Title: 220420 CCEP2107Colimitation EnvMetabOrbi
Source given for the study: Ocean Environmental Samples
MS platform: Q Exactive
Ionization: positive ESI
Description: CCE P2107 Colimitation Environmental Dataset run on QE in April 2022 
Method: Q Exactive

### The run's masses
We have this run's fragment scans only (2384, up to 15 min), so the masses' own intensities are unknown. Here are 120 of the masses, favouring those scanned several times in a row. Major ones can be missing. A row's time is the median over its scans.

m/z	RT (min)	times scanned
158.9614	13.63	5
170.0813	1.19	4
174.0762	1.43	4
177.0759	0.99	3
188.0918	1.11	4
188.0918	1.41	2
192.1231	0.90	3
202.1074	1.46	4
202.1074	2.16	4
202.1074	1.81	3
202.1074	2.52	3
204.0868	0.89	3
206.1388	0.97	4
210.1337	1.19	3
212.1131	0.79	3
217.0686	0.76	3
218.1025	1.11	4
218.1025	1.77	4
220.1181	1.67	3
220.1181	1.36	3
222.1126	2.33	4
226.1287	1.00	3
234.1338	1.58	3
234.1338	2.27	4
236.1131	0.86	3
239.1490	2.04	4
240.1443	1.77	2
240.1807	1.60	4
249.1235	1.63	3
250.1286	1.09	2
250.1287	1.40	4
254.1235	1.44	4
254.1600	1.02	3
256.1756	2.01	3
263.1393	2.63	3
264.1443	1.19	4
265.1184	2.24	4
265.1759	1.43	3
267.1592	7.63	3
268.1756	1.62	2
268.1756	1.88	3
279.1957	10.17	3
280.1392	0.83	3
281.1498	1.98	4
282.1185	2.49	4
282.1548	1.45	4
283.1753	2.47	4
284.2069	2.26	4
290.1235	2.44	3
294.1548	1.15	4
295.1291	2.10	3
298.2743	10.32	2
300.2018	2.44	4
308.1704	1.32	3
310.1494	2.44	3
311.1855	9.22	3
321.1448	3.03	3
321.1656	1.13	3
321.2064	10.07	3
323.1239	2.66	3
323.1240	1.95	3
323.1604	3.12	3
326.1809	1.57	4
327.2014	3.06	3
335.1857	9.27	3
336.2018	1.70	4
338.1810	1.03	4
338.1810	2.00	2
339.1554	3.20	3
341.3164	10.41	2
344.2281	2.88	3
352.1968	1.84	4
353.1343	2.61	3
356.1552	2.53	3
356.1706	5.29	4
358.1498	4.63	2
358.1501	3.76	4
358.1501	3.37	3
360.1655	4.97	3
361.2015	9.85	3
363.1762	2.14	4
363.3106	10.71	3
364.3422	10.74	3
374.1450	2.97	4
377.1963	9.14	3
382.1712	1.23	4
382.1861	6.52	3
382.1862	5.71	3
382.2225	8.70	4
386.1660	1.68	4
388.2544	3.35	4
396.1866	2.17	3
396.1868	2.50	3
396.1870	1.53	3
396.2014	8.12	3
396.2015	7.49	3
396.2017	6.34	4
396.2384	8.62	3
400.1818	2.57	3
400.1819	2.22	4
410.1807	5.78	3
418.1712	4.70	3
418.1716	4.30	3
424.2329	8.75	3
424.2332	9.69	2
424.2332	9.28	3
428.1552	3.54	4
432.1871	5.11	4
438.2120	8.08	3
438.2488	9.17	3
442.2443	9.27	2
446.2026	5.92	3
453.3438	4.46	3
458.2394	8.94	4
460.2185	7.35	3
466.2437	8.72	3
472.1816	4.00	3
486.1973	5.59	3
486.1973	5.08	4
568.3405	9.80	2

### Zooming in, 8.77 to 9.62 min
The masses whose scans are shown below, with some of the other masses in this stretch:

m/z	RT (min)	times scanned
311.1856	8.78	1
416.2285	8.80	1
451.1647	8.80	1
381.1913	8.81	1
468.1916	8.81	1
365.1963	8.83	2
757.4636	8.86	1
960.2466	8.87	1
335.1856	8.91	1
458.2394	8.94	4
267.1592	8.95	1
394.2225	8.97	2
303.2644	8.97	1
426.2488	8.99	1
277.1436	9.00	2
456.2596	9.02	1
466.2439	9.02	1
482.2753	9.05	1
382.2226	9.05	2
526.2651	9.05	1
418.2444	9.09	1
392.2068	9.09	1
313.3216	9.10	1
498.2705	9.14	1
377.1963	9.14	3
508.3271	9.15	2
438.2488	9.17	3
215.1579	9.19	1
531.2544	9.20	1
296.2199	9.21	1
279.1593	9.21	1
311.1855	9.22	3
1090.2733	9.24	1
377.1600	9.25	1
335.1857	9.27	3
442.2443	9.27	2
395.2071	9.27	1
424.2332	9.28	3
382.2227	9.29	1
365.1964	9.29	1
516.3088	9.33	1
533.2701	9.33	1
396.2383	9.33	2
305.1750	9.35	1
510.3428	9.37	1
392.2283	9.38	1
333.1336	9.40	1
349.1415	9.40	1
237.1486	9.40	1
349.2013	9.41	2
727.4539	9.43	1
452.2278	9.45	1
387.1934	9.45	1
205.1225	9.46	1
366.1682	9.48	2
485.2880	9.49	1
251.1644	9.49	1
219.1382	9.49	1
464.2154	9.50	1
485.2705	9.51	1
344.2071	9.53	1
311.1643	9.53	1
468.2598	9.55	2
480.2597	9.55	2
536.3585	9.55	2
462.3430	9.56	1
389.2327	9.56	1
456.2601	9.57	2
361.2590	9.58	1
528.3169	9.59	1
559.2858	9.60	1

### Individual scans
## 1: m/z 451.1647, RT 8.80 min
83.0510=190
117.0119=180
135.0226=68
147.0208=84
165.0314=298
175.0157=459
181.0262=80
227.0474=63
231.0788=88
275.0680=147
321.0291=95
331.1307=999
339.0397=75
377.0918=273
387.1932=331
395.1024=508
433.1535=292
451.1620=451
Ion formula probably C19H33O8P2+.

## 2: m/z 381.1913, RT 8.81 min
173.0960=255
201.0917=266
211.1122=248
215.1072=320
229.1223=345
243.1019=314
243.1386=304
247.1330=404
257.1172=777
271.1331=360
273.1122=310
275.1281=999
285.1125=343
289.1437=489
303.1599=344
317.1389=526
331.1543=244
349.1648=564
C20H29O7+; most likely C20H28O7 as [M+H]+. No structure assigned.
Assigned peaks:
349.1648: C19H25O6+ loss of CH4O
331.1543: C19H23O5+
317.1389: C18H21O5+
303.1599: C18H23O4+ loss of C2H6O3
289.1437: C17H21O4+ loss of C3H8O3
285.1125: C17H17O4+
275.1281: C16H19O4+ loss of C4H10O3
271.1331: C17H19O3+
247.1330: C15H19O3+ loss of C5H10O4
243.1386: C16H19O2+ loss of C4H10O5
229.1223: C15H17O2+ loss of C5H12O5
215.1072: C14H15O2+ loss of C6H14O5
201.0917: C13H13O2+ loss of C7H16O5
173.0960: C12H13O+

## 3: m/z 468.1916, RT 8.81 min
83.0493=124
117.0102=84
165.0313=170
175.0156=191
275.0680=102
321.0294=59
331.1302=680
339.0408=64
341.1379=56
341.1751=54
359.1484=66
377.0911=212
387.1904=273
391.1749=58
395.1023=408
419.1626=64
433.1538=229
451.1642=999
Reads as metal adduct ion.

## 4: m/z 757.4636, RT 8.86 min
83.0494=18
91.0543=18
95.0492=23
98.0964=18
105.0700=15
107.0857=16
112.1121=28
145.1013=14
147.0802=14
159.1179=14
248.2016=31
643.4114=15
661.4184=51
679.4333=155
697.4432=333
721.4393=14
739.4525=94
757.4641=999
C42H65N2O10+; most likely C42H64N2O10 as [M+H]+. No structure assigned.
Assigned peaks:
757.4641: C42H65N2O10+ (precursor)
739.4525: C42H63N2O9+ loss of H2O
697.4432: C40H61N2O8+ loss of C2H4O2
679.4333: C40H59N2O7+ loss of C2H6O3
661.4184: C37H59NO9+•
643.4114: C40H55N2O5+
248.2016: C16H26NO+
159.1179: C12H15+
147.0802: C10H11O+
145.1013: C11H13+
112.1121: C7H14N+
107.0857: C8H11+
105.0700: C8H9+
98.0964: C6H12N+
95.0492: C6H7O+
91.0543: C7H7+
83.0494: C5H7O+

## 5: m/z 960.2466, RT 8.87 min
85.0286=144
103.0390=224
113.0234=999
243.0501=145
Ion formula probably C36H50NO29+.
Assigned peaks:
243.0501: C10H11O7+
113.0234: C5H5O3+
103.0390: C4H7O3+
85.0286: C4H5O2+

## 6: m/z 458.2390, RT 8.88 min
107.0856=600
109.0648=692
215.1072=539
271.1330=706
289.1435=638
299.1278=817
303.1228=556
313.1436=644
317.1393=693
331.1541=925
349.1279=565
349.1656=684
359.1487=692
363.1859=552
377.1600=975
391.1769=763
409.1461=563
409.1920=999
C22H36NO9+; most likely C22H32O9 as [M+NH4]+. No structure assigned.
Assigned peaks:
377.1600: C20H25O7+
359.1487: C20H23O6+
349.1656: C19H25O6+
331.1541: C19H23O5+
313.1436: C19H21O4+
215.1072: C14H15O2+
109.0648: C7H9O+
107.0856: C8H11+

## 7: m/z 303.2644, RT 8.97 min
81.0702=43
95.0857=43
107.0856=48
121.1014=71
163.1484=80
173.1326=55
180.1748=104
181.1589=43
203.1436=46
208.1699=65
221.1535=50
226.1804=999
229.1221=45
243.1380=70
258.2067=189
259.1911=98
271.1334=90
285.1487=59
Ion formula probably C16H35N2O3+.
Assigned peaks:
258.2067: C14H28NO3+ loss of C2H7N
226.1804: C13H24NO2+
208.1699: C13H22NO+
163.1484: C12H19+
121.1014: C9H13+
107.0856: C8H11+
95.0857: C7H11+
81.0702: C6H9+

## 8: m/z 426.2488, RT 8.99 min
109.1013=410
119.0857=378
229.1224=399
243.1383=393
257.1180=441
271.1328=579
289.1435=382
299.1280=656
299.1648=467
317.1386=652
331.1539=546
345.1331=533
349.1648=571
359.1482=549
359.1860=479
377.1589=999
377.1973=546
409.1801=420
C22H36NO7+; most likely C22H32O7 as [M+NH4]+. No structure assigned.
Assigned peaks:
377.1973: C21H29O6+
359.1860: C21H27O5+
349.1648: C19H25O6+
331.1539: C19H23O5+
299.1648: C19H23O3+
229.1224: C15H17O2+
119.0857: C9H11+
109.1013: C8H13+

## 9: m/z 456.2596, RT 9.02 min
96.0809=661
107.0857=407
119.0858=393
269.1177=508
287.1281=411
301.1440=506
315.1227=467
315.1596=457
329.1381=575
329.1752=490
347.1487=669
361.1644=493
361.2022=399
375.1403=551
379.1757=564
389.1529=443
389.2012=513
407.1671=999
Composition C23H38NO8+; not identified further.

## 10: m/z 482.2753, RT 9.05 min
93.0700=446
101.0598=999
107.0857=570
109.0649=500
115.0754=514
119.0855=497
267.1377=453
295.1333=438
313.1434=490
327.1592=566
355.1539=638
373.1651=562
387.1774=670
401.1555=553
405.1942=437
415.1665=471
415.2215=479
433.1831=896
Composition C25H40NO8+; not identified further. A better scan would help confirm this.
Assigned peaks:
415.2215: C20H33NO8+•
119.0855: C9H11+
115.0754: C6H11O2+
109.0649: C7H9O+
107.0857: C8H11+
101.0598: C5H9O2+
93.0700: C7H9+

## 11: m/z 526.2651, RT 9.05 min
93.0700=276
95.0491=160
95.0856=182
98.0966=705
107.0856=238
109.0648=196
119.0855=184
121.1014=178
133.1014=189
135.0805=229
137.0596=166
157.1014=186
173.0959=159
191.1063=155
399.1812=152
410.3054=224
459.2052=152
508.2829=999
Composition C26H40NO10+; not identified further.
Assigned peaks:
399.1812: C23H27O6+
191.1063: C12H15O2+
173.0959: C12H13O+
157.1014: C12H13+
137.0596: C8H9O2+
135.0805: C9H11O+
133.1014: C10H13+
121.1014: C9H13+
119.0855: C9H11+
109.0648: C7H9O+
107.0856: C8H11+
95.0856: C7H11+
95.0491: C6H7O+
93.0700: C7H9+

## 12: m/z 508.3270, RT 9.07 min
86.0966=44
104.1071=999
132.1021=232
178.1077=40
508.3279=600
Tentatively CCC=CCC=CCC=CCC=CCC=CCC(=O)OCC(O)COC(OCC[N+](C)(C)C)C(=O)[O-] or a related isomer (C28H45NO7, [M+H]+).
Assigned peaks:
508.3279: C28H46NO7+ (precursor)
178.1077: C7H16NO4+
132.1021: C6H14NO2+
104.1071: C5H14NO+
86.0966: C5H12N+

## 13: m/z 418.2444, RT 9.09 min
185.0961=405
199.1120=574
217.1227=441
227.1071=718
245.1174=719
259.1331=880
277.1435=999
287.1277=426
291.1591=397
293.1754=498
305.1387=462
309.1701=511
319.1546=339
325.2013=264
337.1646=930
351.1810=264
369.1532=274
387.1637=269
C20H36NO8+; most likely C20H32O8 as [M+NH4]+. No structure assigned.
Assigned peaks:
351.1810: C19H27O6+
337.1646: C18H25O6+
325.2013: C18H29O5+ loss of C2H7NO3
319.1546: C18H23O5+
309.1701: C17H25O5+
305.1387: C17H21O5+
293.1754: C17H25O4+
291.1591: C17H23O4+
287.1277: C17H19O4+
227.1071: C15H15O2+
217.1227: C14H17O2+
199.1120: C14H15O+
185.0961: C13H13O+

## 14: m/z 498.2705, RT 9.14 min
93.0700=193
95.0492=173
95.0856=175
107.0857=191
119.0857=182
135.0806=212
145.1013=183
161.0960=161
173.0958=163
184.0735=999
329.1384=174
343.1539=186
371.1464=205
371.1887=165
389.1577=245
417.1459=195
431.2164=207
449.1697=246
Fragments with one fitting formula: 173.0958 C12H13O+, 161.0960 C11H13O+, 145.1013 C11H13+, 135.0806 C9H11O+, 119.0857 C9H11+, 107.0857 C8H11+, 95.0856 C7H11+, 95.0492 C6H7O+, 93.0700 C7H9+. No confident formula. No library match.

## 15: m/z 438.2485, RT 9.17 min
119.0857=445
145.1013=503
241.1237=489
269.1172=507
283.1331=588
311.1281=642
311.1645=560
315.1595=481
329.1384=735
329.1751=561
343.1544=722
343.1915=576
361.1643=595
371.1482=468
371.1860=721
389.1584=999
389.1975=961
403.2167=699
C23H36NO7+; most likely C23H32O7 as [M+NH4]+. No structure assigned.
Assigned peaks:
371.1860: C22H27O5+
361.1643: C20H25O6+
343.1915: C21H27O4+
343.1544: C20H23O5+
329.1751: C20H25O4+
311.1645: C20H23O3+
145.1013: C11H13+
119.0857: C9H11+

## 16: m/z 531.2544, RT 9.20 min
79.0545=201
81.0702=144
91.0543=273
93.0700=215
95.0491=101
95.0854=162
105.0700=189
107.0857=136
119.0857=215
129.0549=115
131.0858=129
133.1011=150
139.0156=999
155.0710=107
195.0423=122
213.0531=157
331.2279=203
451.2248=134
Fragments with one fitting formula: 133.1011 C10H13+, 131.0858 C10H11+, 129.0549 C6H9O3+, 119.0857 C9H11+, 107.0857 C8H11+, 105.0700 C8H9+, 95.0854 C7H11+, 95.0491 C6H7O+, 93.0700 C7H9+, 91.0543 C7H7+, 81.0702 C6H9+, 79.0545 C6H7+. Commonly read as 91.0543 (benzyl or tropylium), though other structures fit. Ranked ion formulas (unconfirmed): C26H44O7PS+, score 0.09. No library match.

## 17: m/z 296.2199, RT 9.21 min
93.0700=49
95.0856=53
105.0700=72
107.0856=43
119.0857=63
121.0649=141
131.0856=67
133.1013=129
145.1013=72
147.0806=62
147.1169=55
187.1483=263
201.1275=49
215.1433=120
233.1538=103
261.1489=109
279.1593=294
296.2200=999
Fragments with one fitting formula: 95.0856 C7H11+, 93.0700 C7H9+. No confident formula. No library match.

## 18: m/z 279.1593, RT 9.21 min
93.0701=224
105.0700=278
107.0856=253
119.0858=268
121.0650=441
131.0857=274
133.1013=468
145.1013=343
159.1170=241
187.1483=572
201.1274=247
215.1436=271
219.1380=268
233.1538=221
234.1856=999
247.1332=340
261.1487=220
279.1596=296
Composition C16H23O4+; not identified further.
Assigned peaks:
279.1596: C16H23O4+ (precursor)
261.1487: C16H21O3+ loss of H2O
247.1332: C15H19O3+ loss of CH4O
233.1538: C15H21O2+ loss of CH2O2
219.1380: C14H19O2+ loss of C2H4O2
215.1436: C15H19O+ loss of CH2O2 + H2O
201.1274: C14H17O+ loss of C2H6O3
187.1483: C14H19+ loss of C2H4O4
159.1170: C12H15+ loss of C4H8O4
145.1013: C11H13+ loss of C5H10O4
133.1013: C10H13+ loss of C6H10O4
131.0857: C10H11+ loss of C6H12O4
121.0650: C8H9O+ loss of C8H14O3
119.0858: C9H11+ loss of C7H12O4
107.0856: C8H11+ loss of C8H12O4
105.0700: C8H9+ loss of C8H14O4
93.0701: C7H9+ loss of C9H14O4

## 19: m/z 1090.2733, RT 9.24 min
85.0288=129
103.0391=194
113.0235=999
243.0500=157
Fragments with one fitting formula: 113.0235 C5H5O3+, 103.0391 C4H7O3+, 85.0288 C4H5O2+. No confident formula. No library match.

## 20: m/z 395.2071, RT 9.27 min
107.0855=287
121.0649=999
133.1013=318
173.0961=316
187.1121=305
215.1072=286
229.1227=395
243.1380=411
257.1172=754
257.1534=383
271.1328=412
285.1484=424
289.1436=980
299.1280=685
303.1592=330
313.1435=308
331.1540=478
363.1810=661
Composition C21H31O7+; not identified further. Another ion of the same compound would help confirm this.
Assigned peaks:
363.1810: C20H27O6+ loss of CH4O
331.1540: C19H23O5+
313.1435: C19H21O4+
303.1592: C18H23O4+ loss of C3H8O3
299.1280: C18H19O4+
289.1436: C17H21O4+ loss of C4H10O3
285.1484: C18H21O3+
257.1534: C17H21O2+ loss of C4H10O5
243.1380: C16H19O2+ loss of C5H12O5
229.1227: C15H17O2+ loss of C6H14O5
215.1072: C14H15O2+ loss of C7H16O5
187.1121: C13H15O+
173.0961: C12H13O+
133.1013: C10H13+
121.0649: C8H9O+
107.0855: C8H11+

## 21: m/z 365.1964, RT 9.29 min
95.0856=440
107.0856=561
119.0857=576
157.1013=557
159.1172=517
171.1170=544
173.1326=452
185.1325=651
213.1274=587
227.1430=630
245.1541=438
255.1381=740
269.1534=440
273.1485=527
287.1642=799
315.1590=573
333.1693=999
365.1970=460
C20H29O6+; most likely C20H28O6 as [M+H]+. No structure assigned.
Assigned peaks:
365.1970: C20H29O6+ (precursor)
333.1693: C19H25O5+ loss of CH4O
315.1590: C19H23O4+
287.1642: C18H23O3+ loss of C2H6O3
273.1485: C17H21O3+ loss of C3H8O3
269.1534: C18H21O2+
255.1381: C17H19O2+
245.1541: C16H21O2+ loss of C4H8O4
227.1430: C16H19O+ loss of C4H10O5
213.1274: C15H17O+ loss of C5H12O5
185.1325: C14H17+ loss of C6H12O6
173.1326: C13H17+ loss of C7H12O6
171.1170: C13H15+ loss of C7H14O6
159.1172: C12H15+
157.1013: C12H13+
119.0857: C9H11+
107.0856: C8H11+
95.0856: C7H11+

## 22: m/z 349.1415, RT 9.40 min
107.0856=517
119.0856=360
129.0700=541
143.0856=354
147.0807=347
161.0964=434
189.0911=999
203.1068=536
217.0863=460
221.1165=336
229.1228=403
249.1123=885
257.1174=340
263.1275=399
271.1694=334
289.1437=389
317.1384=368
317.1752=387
C17H26KO5+; most likely C17H26O5 as [M+K]+. No structure assigned. Another ion of the same compound would help confirm this.
Assigned peaks:
263.1275: C15H19O4+
249.1123: C14H17O4+
229.1228: C15H17O2+
221.1165: C13H17O3+ loss of C4H9KO2
203.1068: C13H15O2+
189.0911: C12H13O2+
161.0964: C11H13O+ loss of C6H13KO4
147.0807: C10H11O+
143.0856: C11H11+
129.0700: C10H9+
119.0856: C9H11+
107.0856: C8H11+

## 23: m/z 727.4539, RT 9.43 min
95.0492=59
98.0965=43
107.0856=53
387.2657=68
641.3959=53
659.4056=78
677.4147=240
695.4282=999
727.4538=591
Neutral losses: CH4O to 695.4282. Fragments with one fitting formula: 107.0856 C8H11+, 95.0492 C6H7O+. Ranked ion formulas (unconfirmed): C41H63N2O9+, score 0.14. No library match.

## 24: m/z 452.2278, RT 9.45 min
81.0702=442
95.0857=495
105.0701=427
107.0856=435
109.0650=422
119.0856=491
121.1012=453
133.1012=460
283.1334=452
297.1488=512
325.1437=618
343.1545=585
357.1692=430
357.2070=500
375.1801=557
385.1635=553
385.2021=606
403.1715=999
C23H34NO8+; most likely C23H30O8 as [M+NH4]+. No structure assigned. Class: Prenol lipids.
Assigned peaks:
375.1801: C21H27O6+ loss of C2H7NO2
357.2070: C22H29O4+ loss of CH5NO4
357.1692: C21H25O5+
343.1545: C20H23O5+
325.1437: C20H21O4+
133.1012: C10H13+
121.1012: C9H13+
119.0856: C9H11+
109.0650: C7H9O+
107.0856: C8H11+
105.0701: C8H9+
95.0857: C7H11+
81.0702: C6H9+

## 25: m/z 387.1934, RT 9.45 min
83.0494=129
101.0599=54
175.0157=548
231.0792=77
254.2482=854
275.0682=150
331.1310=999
C21H27N2O5+; most likely C21H26N2O5 as [M+H]+. No structure assigned.

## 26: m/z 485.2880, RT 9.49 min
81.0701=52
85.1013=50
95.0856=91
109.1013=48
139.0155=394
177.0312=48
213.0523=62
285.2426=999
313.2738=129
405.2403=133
Likely the lipid LPG 16:0 (C22H45O9P, [M+H]+).
Assigned peaks:
405.2403: C20H38O6P+
313.2738: C19H37O3+ loss of C3H9O6P
285.2426: C17H33O3+
213.0523: C6H14O6P+
177.0312: C6H10O4P+
139.0155: C3H8O4P+
109.1013: C8H13+
95.0856: C7H11+
85.1013: C6H13+
81.0701: C6H9+

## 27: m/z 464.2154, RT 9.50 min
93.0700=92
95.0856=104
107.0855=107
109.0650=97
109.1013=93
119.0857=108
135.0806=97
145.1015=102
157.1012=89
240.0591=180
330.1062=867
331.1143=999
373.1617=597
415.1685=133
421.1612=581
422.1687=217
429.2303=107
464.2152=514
C30H30N3S+; most likely C30H29N3S as [M+H]+. No structure assigned. A better scan would help confirm this.
Assigned peaks:
464.2152: C30H30N3S+ (precursor)
422.1687: C27H24N3S+ loss of C3H6
421.1612: C27H23N3S+•
373.1617: C23H23N3S+•
331.1143: C20H17N3S+•
330.1062: C20H16N3S+ loss of C10H14
240.0591: C13H10N3S+
157.1012: C12H13+
145.1015: C11H13+
119.0857: C9H11+
109.1013: C8H13+
107.0855: C8H11+
95.0856: C7H11+
93.0700: C7H9+

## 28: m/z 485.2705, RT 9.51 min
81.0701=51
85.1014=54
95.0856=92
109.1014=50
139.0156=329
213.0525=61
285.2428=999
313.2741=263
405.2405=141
Fragments with one fitting formula: 95.0856 C7H11+, 85.1014 C6H13+, 81.0701 C6H9+. No confident formula. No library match.

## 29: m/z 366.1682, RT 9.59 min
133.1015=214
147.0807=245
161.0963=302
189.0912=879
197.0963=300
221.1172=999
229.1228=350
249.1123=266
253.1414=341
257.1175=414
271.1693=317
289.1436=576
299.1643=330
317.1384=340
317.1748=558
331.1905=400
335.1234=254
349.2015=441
Likely calcium adduct ion: CaC16H31O5Na+.

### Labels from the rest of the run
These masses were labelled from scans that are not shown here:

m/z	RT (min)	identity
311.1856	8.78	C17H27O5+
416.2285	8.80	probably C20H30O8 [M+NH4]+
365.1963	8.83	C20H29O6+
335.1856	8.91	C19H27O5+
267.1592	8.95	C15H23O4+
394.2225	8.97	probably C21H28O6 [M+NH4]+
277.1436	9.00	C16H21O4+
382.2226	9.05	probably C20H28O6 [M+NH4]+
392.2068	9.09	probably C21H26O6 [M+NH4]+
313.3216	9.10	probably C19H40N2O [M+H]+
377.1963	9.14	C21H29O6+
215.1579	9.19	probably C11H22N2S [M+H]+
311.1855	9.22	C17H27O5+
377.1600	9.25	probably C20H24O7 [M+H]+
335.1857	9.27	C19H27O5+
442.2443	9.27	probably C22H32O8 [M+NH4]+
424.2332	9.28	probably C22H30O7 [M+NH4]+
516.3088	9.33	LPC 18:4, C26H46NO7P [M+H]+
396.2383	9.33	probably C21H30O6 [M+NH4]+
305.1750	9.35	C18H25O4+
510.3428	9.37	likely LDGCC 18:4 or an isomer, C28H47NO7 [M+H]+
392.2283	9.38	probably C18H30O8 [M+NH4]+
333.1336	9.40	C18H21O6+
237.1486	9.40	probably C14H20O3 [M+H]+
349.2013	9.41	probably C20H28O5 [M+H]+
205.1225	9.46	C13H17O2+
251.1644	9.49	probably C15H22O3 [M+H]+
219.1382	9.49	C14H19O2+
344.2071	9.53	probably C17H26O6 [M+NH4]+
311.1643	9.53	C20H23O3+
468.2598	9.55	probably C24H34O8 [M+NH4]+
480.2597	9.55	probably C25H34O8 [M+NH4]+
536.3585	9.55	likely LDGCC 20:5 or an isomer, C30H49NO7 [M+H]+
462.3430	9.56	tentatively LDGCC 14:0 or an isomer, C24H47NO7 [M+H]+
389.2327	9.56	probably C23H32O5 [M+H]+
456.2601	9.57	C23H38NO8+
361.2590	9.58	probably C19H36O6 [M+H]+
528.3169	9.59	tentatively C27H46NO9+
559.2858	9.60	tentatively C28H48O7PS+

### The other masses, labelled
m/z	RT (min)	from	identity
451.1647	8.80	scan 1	tentatively C19H33O8P2+
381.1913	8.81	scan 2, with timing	probably [M+H-H2O]+ of the molecule that gives 416.2285 (C20H30O8)
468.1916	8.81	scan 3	probably a metal adduct ion
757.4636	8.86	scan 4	probably C42H64N2O10 [M+H]+
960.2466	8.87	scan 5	tentatively C36H50NO29+
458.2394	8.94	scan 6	probably C22H32O9 [M+NH4]+
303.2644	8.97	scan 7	tentatively C16H35N2O3+
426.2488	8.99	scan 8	probably C22H32O7 [M+NH4]+
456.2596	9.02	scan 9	probably C23H38NO8+
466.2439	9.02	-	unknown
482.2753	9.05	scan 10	probably C25H40NO8+
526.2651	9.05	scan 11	C26H40NO10+
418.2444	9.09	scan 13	probably C20H32O8 [M+NH4]+
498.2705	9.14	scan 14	unknown
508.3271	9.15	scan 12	tentatively CCC=CCC=CCC=CCC=CCC=CCC(=O)OCC(O)COC(OCC[N+](C)(C)C)C(=O)[O-] or an isomer, C28H45NO7 [M+H]+
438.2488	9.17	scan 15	probably C23H32O7 [M+NH4]+
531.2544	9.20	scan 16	unknown
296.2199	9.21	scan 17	unknown
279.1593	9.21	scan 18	C16H23O4+
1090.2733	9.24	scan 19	unknown
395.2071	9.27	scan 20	probably C21H31O7+
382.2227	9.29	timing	probably [M+NH4]+ of the molecule that gives 365.1964 (C20H28O6)
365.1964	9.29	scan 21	probably C20H28O6 [M+H]+
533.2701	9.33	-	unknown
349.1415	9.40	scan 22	probably C17H26O5 [M+K]+
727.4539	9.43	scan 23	unknown
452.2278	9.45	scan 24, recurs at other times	probably C23H30O8 [M+NH4]+ (perhaps background, or a peak's tail)
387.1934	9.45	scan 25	probably C21H26N2O5 [M+H]+
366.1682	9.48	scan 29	probably a calcium adduct ion
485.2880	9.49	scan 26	likely LPG 16:0, C22H45O9P [M+H]+
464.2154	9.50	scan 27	probably C30H29N3S [M+H]+
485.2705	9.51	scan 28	unknown

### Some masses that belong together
- At 8.80 min, 2 masses probably come from one molecule, C20H30O8: 416.2285 [M+NH4]+ and 381.1913 [M+H-H2O]+.
- At 9.29 min, 2 masses probably come from one molecule, C20H28O6: 365.1964 [M+H]+ and 382.2227 [M+NH4]+.